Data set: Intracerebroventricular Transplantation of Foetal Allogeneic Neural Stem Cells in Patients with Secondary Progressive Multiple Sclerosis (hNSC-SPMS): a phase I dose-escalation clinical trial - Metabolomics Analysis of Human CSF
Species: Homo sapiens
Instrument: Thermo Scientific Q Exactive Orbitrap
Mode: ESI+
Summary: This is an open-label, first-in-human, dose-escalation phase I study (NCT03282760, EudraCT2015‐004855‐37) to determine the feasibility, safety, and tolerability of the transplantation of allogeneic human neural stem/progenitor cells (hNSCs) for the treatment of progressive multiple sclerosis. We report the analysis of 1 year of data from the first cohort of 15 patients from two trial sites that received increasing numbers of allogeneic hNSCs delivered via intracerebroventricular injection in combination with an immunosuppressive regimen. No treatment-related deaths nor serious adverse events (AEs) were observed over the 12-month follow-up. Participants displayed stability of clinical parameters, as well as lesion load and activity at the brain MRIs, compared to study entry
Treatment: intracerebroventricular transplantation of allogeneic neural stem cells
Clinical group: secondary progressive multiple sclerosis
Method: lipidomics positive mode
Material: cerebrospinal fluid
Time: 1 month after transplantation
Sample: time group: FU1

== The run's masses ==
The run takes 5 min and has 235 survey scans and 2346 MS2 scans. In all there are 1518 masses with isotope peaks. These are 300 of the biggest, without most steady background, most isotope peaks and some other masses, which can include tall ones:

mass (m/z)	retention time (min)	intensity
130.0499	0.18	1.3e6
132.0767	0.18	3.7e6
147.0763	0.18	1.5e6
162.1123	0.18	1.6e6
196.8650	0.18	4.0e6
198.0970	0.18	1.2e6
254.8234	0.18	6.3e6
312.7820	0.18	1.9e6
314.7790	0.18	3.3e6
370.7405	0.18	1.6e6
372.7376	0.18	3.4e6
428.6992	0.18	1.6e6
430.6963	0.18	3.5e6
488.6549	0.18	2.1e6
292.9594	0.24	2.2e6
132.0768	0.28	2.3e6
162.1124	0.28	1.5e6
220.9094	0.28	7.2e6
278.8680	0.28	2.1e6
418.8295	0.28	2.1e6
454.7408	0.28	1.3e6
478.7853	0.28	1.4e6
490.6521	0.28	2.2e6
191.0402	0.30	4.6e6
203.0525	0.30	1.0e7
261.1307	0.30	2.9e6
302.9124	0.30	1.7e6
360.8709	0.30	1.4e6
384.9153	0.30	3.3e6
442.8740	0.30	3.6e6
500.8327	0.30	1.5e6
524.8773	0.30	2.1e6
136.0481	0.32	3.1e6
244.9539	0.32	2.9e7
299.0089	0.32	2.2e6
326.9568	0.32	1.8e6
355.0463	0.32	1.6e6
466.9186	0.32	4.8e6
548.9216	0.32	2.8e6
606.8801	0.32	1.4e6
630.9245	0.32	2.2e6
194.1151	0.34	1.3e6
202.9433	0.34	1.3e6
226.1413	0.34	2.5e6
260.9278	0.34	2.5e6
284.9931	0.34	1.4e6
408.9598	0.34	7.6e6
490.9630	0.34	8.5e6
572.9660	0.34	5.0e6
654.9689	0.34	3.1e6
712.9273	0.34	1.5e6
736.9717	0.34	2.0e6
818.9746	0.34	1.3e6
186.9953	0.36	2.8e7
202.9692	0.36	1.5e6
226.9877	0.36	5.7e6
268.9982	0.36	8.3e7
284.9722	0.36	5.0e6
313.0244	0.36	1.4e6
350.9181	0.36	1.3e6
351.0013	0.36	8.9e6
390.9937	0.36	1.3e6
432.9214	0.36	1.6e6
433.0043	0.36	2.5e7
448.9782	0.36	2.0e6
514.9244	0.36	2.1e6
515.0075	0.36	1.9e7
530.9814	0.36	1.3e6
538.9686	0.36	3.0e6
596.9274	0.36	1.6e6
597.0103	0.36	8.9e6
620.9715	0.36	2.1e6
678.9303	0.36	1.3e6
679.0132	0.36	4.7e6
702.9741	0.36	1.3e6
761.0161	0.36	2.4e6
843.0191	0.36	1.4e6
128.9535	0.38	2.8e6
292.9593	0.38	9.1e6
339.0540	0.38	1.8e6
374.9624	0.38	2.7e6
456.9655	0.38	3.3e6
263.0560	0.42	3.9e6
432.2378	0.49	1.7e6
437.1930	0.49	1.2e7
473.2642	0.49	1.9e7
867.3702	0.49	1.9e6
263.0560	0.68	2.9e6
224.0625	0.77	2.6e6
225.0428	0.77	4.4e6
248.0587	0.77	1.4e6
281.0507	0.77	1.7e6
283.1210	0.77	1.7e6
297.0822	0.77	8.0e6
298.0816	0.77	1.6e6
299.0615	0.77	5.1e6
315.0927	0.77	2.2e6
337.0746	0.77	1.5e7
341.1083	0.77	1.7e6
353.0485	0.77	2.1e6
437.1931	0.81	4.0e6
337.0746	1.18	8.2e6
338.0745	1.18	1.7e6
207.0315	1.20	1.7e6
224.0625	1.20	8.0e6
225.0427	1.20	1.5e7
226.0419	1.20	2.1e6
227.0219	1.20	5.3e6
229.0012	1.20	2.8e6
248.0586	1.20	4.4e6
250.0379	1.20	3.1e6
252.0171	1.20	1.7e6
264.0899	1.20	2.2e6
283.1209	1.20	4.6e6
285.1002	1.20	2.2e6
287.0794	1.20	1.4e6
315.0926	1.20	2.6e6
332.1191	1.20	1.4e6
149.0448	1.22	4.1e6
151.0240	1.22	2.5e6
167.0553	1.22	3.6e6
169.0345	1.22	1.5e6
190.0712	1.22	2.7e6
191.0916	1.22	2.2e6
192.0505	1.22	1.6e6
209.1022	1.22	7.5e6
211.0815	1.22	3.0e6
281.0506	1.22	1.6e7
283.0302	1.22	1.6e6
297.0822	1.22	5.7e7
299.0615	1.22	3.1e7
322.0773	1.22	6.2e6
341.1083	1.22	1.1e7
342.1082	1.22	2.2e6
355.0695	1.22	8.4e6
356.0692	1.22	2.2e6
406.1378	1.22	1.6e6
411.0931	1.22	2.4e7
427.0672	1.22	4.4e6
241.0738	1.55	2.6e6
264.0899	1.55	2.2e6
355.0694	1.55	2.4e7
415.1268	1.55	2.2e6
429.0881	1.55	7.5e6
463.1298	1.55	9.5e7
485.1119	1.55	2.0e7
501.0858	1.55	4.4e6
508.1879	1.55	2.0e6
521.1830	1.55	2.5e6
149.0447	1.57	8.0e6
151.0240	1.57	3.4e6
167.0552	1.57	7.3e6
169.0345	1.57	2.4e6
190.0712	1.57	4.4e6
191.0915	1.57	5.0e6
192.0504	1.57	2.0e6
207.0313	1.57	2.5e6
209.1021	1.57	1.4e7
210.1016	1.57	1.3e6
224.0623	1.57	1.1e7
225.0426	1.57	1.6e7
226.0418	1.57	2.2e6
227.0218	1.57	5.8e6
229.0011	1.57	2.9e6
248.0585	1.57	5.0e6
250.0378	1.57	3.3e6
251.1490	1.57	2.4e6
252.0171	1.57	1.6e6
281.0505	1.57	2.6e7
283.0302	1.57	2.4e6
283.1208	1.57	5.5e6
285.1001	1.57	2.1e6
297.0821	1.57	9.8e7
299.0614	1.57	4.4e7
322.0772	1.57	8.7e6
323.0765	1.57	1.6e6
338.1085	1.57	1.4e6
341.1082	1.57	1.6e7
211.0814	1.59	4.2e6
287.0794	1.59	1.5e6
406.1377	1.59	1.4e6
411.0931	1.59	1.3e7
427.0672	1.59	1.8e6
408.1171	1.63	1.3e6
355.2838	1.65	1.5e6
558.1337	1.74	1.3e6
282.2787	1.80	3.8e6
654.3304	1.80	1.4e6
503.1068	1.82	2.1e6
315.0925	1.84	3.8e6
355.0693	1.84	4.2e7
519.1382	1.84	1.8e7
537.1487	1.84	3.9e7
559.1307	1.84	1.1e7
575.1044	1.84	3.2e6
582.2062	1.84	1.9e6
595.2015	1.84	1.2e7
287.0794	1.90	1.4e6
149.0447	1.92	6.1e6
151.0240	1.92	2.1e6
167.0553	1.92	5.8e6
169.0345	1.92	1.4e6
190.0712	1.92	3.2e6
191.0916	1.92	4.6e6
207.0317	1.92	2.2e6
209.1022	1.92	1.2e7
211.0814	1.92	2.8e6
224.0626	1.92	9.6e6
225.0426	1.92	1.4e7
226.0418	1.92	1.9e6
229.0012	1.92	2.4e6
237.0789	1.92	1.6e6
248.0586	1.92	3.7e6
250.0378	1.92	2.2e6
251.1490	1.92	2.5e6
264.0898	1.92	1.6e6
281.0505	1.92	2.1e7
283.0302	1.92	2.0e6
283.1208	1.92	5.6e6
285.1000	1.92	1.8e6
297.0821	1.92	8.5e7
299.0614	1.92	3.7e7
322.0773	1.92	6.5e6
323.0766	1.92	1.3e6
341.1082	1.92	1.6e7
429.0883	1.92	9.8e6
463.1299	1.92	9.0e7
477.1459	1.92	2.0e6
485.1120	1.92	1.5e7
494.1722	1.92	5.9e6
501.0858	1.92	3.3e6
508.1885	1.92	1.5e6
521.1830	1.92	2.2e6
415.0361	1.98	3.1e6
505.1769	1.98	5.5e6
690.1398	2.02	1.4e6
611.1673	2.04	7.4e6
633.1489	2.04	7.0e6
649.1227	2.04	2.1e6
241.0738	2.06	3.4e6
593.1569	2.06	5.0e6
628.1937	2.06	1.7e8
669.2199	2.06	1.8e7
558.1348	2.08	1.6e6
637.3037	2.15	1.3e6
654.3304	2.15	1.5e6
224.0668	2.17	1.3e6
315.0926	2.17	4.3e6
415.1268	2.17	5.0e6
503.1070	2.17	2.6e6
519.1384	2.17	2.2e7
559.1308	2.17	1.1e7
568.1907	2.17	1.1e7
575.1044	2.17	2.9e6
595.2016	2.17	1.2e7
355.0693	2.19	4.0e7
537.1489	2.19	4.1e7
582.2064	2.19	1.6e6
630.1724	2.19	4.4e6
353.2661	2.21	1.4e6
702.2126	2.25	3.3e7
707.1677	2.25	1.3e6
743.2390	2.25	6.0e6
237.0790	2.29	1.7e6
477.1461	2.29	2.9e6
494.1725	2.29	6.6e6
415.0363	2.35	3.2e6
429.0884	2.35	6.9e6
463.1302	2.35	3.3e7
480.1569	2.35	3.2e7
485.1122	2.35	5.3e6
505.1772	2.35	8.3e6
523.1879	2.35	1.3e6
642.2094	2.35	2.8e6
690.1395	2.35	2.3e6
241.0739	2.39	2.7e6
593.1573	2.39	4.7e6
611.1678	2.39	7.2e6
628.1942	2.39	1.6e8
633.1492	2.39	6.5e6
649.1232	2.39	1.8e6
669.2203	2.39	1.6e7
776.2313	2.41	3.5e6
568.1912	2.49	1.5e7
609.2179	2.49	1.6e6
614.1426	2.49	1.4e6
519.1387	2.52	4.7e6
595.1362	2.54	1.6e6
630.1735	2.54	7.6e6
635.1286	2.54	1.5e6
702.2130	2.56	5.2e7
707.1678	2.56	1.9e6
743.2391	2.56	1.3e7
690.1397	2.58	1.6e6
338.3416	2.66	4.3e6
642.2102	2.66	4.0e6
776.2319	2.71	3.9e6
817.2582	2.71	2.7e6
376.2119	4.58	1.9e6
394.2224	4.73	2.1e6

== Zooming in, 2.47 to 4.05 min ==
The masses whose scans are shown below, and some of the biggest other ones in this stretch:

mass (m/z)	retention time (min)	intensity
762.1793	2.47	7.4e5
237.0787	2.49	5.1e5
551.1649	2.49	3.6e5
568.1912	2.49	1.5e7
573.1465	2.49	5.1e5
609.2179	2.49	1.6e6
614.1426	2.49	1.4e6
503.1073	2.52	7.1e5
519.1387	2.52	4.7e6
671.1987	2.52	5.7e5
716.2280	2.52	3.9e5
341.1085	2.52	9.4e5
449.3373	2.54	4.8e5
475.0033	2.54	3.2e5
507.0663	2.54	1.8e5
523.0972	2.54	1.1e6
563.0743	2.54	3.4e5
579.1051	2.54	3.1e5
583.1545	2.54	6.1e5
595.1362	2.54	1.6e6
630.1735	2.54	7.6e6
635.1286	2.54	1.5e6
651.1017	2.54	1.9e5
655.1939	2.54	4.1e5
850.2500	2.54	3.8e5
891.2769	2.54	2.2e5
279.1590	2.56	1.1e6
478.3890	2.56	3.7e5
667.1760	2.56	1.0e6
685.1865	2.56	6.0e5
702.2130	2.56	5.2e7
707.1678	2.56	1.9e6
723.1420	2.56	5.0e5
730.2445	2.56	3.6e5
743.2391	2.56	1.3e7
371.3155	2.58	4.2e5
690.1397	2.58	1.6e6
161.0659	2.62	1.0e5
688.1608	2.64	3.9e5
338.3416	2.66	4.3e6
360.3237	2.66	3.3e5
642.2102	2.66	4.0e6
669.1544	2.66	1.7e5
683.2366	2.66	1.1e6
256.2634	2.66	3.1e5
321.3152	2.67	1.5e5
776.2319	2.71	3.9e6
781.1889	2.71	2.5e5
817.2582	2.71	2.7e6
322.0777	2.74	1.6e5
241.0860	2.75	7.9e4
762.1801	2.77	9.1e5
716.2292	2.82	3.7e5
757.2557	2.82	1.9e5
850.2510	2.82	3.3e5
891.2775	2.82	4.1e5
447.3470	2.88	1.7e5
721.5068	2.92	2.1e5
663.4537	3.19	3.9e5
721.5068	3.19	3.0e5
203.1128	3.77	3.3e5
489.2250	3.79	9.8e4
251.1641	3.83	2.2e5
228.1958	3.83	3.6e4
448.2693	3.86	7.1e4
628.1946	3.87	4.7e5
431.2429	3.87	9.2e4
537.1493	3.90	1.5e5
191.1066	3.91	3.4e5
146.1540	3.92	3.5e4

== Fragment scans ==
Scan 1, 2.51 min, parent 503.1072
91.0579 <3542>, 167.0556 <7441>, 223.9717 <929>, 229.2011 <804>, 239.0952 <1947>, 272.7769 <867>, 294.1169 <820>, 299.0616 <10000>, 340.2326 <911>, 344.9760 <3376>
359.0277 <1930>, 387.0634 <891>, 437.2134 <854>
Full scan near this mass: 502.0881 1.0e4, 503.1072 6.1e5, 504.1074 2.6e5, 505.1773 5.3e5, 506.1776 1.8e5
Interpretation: Likely siloxane background ion. Confidence 0.95.

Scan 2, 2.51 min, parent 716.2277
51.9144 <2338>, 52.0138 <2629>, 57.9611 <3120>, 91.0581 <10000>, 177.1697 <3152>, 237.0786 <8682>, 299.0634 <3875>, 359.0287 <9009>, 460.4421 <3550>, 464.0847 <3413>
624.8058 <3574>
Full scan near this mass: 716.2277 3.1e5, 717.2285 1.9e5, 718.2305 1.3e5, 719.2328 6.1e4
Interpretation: Likely siloxane background ion. This scan alone may not settle the call. Confidence 0.93.

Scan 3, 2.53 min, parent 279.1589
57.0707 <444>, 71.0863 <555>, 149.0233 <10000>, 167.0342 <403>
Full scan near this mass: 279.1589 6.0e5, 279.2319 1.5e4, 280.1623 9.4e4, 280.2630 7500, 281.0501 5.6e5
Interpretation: [M+H]+ of C16H22O4; best candidate, uncertain: MEHP, CCCCC(CC)COC(=O)c1ccccc1C(=O)O. Confidence 0.55.
Ranked candidates for C16H22O4 [M+H]+: MEHP, CCCCC(CC)COC(=O)c1ccccc1C(=O)O: 0.55; Dibutyl phthalate, CCCCOC(=O)c1ccccc1C(=O)OCCCC: 0.08; Octyl hydrogen phthalate, CCCCCCCCOC(=O)c1ccccc1C(=O)O: 0.06; Diisobutyl phthalate, CC(C)COC(=O)c1ccccc1C(=O)OCC(C)C: 0.04; something else: 0.27
Peak formulas, by exact mass: m/z 167.0342 C8H7O4+; m/z 149.0233 C8H5O3+; m/z 71.0863 C5H11+; m/z 57.0707 C4H9+

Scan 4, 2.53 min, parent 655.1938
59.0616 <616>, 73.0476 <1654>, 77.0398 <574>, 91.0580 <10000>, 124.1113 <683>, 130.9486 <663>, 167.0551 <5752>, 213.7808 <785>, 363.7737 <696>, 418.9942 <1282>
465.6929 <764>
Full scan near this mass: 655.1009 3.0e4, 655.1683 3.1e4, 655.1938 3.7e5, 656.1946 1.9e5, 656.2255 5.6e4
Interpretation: Likely siloxane background ion. Confidence 0.95.

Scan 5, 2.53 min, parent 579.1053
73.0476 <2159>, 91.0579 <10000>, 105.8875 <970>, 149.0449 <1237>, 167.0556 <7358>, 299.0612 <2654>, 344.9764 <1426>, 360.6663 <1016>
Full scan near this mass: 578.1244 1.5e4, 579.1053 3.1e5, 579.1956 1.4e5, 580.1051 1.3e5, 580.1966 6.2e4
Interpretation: Likely siloxane background ion. Confidence 0.95.

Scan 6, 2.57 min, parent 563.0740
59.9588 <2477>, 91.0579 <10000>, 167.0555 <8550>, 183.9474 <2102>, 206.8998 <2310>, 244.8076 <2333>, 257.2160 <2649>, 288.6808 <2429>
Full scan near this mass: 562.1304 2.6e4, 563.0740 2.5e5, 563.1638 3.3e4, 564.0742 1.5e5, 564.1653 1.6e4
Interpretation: Likely siloxane background ion. This scan alone may not settle the call. Confidence 0.93.

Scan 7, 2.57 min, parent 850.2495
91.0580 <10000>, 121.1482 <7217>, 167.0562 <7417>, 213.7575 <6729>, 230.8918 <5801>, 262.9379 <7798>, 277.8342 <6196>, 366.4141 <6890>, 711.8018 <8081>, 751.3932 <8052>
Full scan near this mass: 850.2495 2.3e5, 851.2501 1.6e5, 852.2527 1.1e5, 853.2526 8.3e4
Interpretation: Likely siloxane background ion. This scan alone may not settle the call. Confidence 0.93.

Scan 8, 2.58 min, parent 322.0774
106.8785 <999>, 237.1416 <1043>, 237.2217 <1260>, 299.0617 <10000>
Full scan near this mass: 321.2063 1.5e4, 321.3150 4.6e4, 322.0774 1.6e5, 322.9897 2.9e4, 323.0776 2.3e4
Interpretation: Likely siloxane background ion. This scan alone may not settle the call. Confidence 0.93.

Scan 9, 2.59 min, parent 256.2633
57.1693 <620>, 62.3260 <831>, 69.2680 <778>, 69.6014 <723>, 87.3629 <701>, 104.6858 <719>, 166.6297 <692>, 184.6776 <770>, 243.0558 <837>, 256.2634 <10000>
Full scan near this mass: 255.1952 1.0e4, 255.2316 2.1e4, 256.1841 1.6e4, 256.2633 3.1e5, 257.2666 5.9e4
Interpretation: The ion is C16H34NO+. This scan alone may not settle the call.

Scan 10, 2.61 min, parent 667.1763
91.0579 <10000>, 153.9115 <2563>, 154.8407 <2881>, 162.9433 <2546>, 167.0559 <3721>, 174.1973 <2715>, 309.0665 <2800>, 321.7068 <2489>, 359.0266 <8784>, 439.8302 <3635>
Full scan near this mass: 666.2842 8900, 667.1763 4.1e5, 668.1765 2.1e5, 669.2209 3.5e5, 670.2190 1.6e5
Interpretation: Likely siloxane background ion. This scan alone may not settle the call. Confidence 0.93.

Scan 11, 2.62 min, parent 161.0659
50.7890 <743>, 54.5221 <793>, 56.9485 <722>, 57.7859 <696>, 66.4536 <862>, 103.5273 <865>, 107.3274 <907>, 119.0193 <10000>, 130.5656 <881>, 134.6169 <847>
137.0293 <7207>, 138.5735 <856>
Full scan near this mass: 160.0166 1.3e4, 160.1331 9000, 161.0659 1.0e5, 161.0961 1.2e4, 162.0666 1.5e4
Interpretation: Probably not a sample metabolite as such: magnesium adduct ion, MgC5H13O4+. This scan alone may not settle the call. Confidence 0.79.

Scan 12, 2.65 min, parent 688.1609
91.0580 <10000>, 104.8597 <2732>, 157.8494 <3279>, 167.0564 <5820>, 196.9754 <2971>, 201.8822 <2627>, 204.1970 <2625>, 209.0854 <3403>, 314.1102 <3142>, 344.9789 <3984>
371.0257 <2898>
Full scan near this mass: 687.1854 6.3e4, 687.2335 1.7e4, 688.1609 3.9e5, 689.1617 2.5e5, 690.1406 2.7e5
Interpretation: Likely siloxane background ion. This scan alone may not settle the call. Confidence 0.93.

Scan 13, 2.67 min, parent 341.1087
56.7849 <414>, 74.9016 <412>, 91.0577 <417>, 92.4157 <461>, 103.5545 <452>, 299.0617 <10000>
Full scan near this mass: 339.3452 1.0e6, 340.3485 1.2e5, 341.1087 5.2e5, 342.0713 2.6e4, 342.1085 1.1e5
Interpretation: Likely siloxane background ion. This scan alone may not settle the call. Confidence 0.93.

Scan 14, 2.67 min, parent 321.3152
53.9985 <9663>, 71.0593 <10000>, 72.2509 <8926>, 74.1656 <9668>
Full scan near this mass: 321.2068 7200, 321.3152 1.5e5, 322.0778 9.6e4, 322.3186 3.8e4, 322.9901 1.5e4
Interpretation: Tentative composition C22H41O+. This scan alone may not settle the call. Some main peaks are unassigned, so the spectrum may be mixed.

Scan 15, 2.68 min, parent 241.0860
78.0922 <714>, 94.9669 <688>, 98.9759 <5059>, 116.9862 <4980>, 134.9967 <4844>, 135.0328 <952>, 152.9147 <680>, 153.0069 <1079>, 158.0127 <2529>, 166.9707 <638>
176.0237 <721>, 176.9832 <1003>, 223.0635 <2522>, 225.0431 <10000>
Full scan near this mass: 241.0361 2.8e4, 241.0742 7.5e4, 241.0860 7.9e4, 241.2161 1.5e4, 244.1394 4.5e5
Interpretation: Probably not a sample metabolite as such: calcium adduct ion, CaC9H17N2O3+. Confidence 0.76. The spectrum may be mixed.

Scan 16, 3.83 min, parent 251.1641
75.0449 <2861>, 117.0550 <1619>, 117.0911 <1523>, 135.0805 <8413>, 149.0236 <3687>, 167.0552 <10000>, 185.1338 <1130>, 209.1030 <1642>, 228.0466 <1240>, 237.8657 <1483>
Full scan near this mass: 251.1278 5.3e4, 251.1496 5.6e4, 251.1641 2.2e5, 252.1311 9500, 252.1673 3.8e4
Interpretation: Tentative composition C15H23O3+. Some main peaks are unassigned, so the spectrum may be mixed.

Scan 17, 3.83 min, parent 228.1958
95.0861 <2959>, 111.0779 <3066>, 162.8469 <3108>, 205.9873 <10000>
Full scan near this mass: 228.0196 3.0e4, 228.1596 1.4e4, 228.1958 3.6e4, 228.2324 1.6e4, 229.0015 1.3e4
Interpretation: The ion is C13H26NO2+. Some main peaks are unassigned, so the spectrum may be mixed. The spectrum may be mixed.

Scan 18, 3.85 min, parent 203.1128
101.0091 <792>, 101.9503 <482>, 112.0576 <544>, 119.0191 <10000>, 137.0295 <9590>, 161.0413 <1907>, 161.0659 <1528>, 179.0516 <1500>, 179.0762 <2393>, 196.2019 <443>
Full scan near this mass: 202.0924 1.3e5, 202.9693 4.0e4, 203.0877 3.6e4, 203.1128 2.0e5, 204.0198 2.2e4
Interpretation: Probably not a sample metabolite as such: magnesium adduct ion, MgC8H19O4+. Confidence 0.80.

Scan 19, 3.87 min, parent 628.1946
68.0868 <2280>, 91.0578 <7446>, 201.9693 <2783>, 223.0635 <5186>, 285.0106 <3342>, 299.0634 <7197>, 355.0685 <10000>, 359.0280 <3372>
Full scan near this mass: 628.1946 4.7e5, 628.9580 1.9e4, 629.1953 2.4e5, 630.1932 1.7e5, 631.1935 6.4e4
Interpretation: Likely siloxane background ion. Confidence 0.95.

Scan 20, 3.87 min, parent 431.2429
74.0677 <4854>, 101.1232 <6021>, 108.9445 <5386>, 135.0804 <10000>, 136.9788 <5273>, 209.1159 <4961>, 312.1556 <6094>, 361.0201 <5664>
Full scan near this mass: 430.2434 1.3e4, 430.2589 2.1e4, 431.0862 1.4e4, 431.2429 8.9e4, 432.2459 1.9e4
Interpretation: The ion is C25H35O6+. This scan alone may not settle the call. Some main peaks are unassigned, so the spectrum may be mixed.

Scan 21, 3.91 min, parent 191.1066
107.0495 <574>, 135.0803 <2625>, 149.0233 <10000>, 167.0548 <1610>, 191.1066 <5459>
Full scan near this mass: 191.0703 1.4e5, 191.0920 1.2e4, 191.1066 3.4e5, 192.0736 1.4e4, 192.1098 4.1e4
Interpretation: The ion is C12H15O2+. This ion alone may not settle the call. Some main peaks are unassigned, so the spectrum may be mixed.

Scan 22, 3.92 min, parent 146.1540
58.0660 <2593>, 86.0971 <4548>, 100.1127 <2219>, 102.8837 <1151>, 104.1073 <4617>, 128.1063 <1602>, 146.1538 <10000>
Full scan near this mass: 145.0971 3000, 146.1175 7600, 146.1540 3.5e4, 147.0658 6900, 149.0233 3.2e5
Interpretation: Likely formula C8H19NO ([M+H]+, ion C8H20NO+). Confidence 0.89.
Ranked candidates for C8H19NO [M+H]+: N-ethyl-N-propylpropan-1-amine oxide, CCC[N+]([O-])(CC)CCC: 0.31; CCCC[N+](C)([O-])CCC (in silico): 0.06; something else: 0.63
Peak formulas, by exact mass: m/z 146.1538 precursor; m/z 104.1073 C5H14NO+; m/z 100.1127 C6H14N+; m/z 86.0971 C5H12N+; m/z 58.0660 C3H8N+

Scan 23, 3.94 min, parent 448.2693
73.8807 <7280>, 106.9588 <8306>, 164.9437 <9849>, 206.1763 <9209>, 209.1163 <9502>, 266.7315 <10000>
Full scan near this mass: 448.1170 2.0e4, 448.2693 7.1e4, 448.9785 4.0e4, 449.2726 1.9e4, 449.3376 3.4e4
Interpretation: Tentative composition C25H38NO6+. Some main peaks are unassigned, so the spectrum may be mixed.

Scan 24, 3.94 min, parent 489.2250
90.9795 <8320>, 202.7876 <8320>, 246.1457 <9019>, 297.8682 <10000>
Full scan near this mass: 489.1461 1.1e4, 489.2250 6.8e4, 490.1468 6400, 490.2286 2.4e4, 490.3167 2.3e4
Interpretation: The ion is C28H34NaO6+. This ion alone may not settle the call. Some main peaks are unassigned, so the spectrum may be mixed.

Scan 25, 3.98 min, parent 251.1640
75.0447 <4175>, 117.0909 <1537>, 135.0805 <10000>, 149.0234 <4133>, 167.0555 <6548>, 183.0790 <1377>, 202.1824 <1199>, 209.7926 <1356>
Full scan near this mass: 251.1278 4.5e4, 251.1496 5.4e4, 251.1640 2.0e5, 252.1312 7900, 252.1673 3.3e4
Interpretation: Tentative composition C15H23O3+. Confidence 0.76.
Peak formulas, by exact mass: m/z 135.0805 C9H11O+; m/z 117.0909 C6H13O2+; m/z 75.0447 C3H7O2+

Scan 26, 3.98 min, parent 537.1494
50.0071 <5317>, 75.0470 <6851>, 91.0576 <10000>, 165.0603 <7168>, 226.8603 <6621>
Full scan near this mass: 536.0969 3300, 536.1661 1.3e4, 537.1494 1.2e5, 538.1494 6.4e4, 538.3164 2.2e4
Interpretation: Likely siloxane background ion. This scan alone may not settle the call. Confidence 0.93.

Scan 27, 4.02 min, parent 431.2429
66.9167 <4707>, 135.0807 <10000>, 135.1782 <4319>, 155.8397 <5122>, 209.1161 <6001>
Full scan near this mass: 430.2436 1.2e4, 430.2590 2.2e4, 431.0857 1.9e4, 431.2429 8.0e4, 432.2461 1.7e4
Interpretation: The ion is C25H35O6+. This scan alone may not settle the call.

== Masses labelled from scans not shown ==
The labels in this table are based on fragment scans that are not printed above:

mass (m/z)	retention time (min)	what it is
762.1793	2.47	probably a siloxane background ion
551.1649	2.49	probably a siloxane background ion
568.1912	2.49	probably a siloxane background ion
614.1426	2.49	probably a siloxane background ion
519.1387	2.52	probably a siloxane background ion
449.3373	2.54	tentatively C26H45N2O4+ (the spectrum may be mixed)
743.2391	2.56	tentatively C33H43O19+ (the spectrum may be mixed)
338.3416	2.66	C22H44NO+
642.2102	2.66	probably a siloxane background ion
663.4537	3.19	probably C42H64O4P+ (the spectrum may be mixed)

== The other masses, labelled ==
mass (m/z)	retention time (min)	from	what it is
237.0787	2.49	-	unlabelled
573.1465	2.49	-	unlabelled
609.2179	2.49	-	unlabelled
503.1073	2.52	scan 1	probably a siloxane background ion
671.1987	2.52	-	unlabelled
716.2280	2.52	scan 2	probably a siloxane background ion
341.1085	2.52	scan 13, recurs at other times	probably a siloxane background ion (perhaps background, or a peak's tail)
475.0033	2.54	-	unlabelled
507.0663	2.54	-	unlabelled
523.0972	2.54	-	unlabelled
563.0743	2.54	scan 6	probably a siloxane background ion
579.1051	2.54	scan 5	probably a siloxane background ion
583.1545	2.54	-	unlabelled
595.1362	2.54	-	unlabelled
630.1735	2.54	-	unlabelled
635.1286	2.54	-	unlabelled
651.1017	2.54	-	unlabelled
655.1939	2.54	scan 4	probably a siloxane background ion
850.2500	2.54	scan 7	probably a siloxane background ion
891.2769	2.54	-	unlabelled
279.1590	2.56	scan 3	tentatively MEHP, C16H22O4 [M+H]+, usually a lab contaminant
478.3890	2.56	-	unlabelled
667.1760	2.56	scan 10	probably a siloxane background ion
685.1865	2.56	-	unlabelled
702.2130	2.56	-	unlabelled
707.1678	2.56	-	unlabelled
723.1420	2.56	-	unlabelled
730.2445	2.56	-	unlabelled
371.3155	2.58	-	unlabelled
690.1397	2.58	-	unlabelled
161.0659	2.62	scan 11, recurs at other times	probably a magnesium adduct ion (perhaps background, or a peak's tail)
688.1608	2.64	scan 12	probably a siloxane background ion
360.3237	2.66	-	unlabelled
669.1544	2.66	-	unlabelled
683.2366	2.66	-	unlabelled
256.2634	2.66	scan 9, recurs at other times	probably C16H34NO+ (perhaps background, or a peak's tail)
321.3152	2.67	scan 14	tentatively C22H41O+ (the spectrum may be mixed)
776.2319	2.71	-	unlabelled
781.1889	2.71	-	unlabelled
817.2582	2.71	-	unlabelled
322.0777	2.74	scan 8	probably a siloxane background ion
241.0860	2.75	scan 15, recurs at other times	probably a calcium adduct ion (perhaps background, or a peak's tail)
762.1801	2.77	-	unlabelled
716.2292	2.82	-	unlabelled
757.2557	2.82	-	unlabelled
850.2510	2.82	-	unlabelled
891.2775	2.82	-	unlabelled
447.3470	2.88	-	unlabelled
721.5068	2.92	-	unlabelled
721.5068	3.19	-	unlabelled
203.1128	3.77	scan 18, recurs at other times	probably a magnesium adduct ion (perhaps background, or a peak's tail)
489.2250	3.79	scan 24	probably C28H34NaO6+ (the spectrum may be mixed)
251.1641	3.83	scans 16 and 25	tentatively C15H23O3+ (the spectrum may be mixed)
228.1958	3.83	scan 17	probably C13H26NO2+ (the spectrum may be mixed)
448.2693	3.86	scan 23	tentatively C25H38NO6+ (the spectrum may be mixed)
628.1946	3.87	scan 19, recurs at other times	probably a siloxane background ion (perhaps background, or a peak's tail)
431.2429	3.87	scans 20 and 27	probably C25H35O6+ (the spectrum may be mixed)
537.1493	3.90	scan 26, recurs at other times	probably a siloxane background ion (perhaps background, or a peak's tail)
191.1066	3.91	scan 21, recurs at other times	probably C12H15O2+ (the spectrum may be mixed) (perhaps background, or a peak's tail)
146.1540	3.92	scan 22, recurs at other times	probably C8H19NO [M+H]+ (perhaps background, or a peak's tail)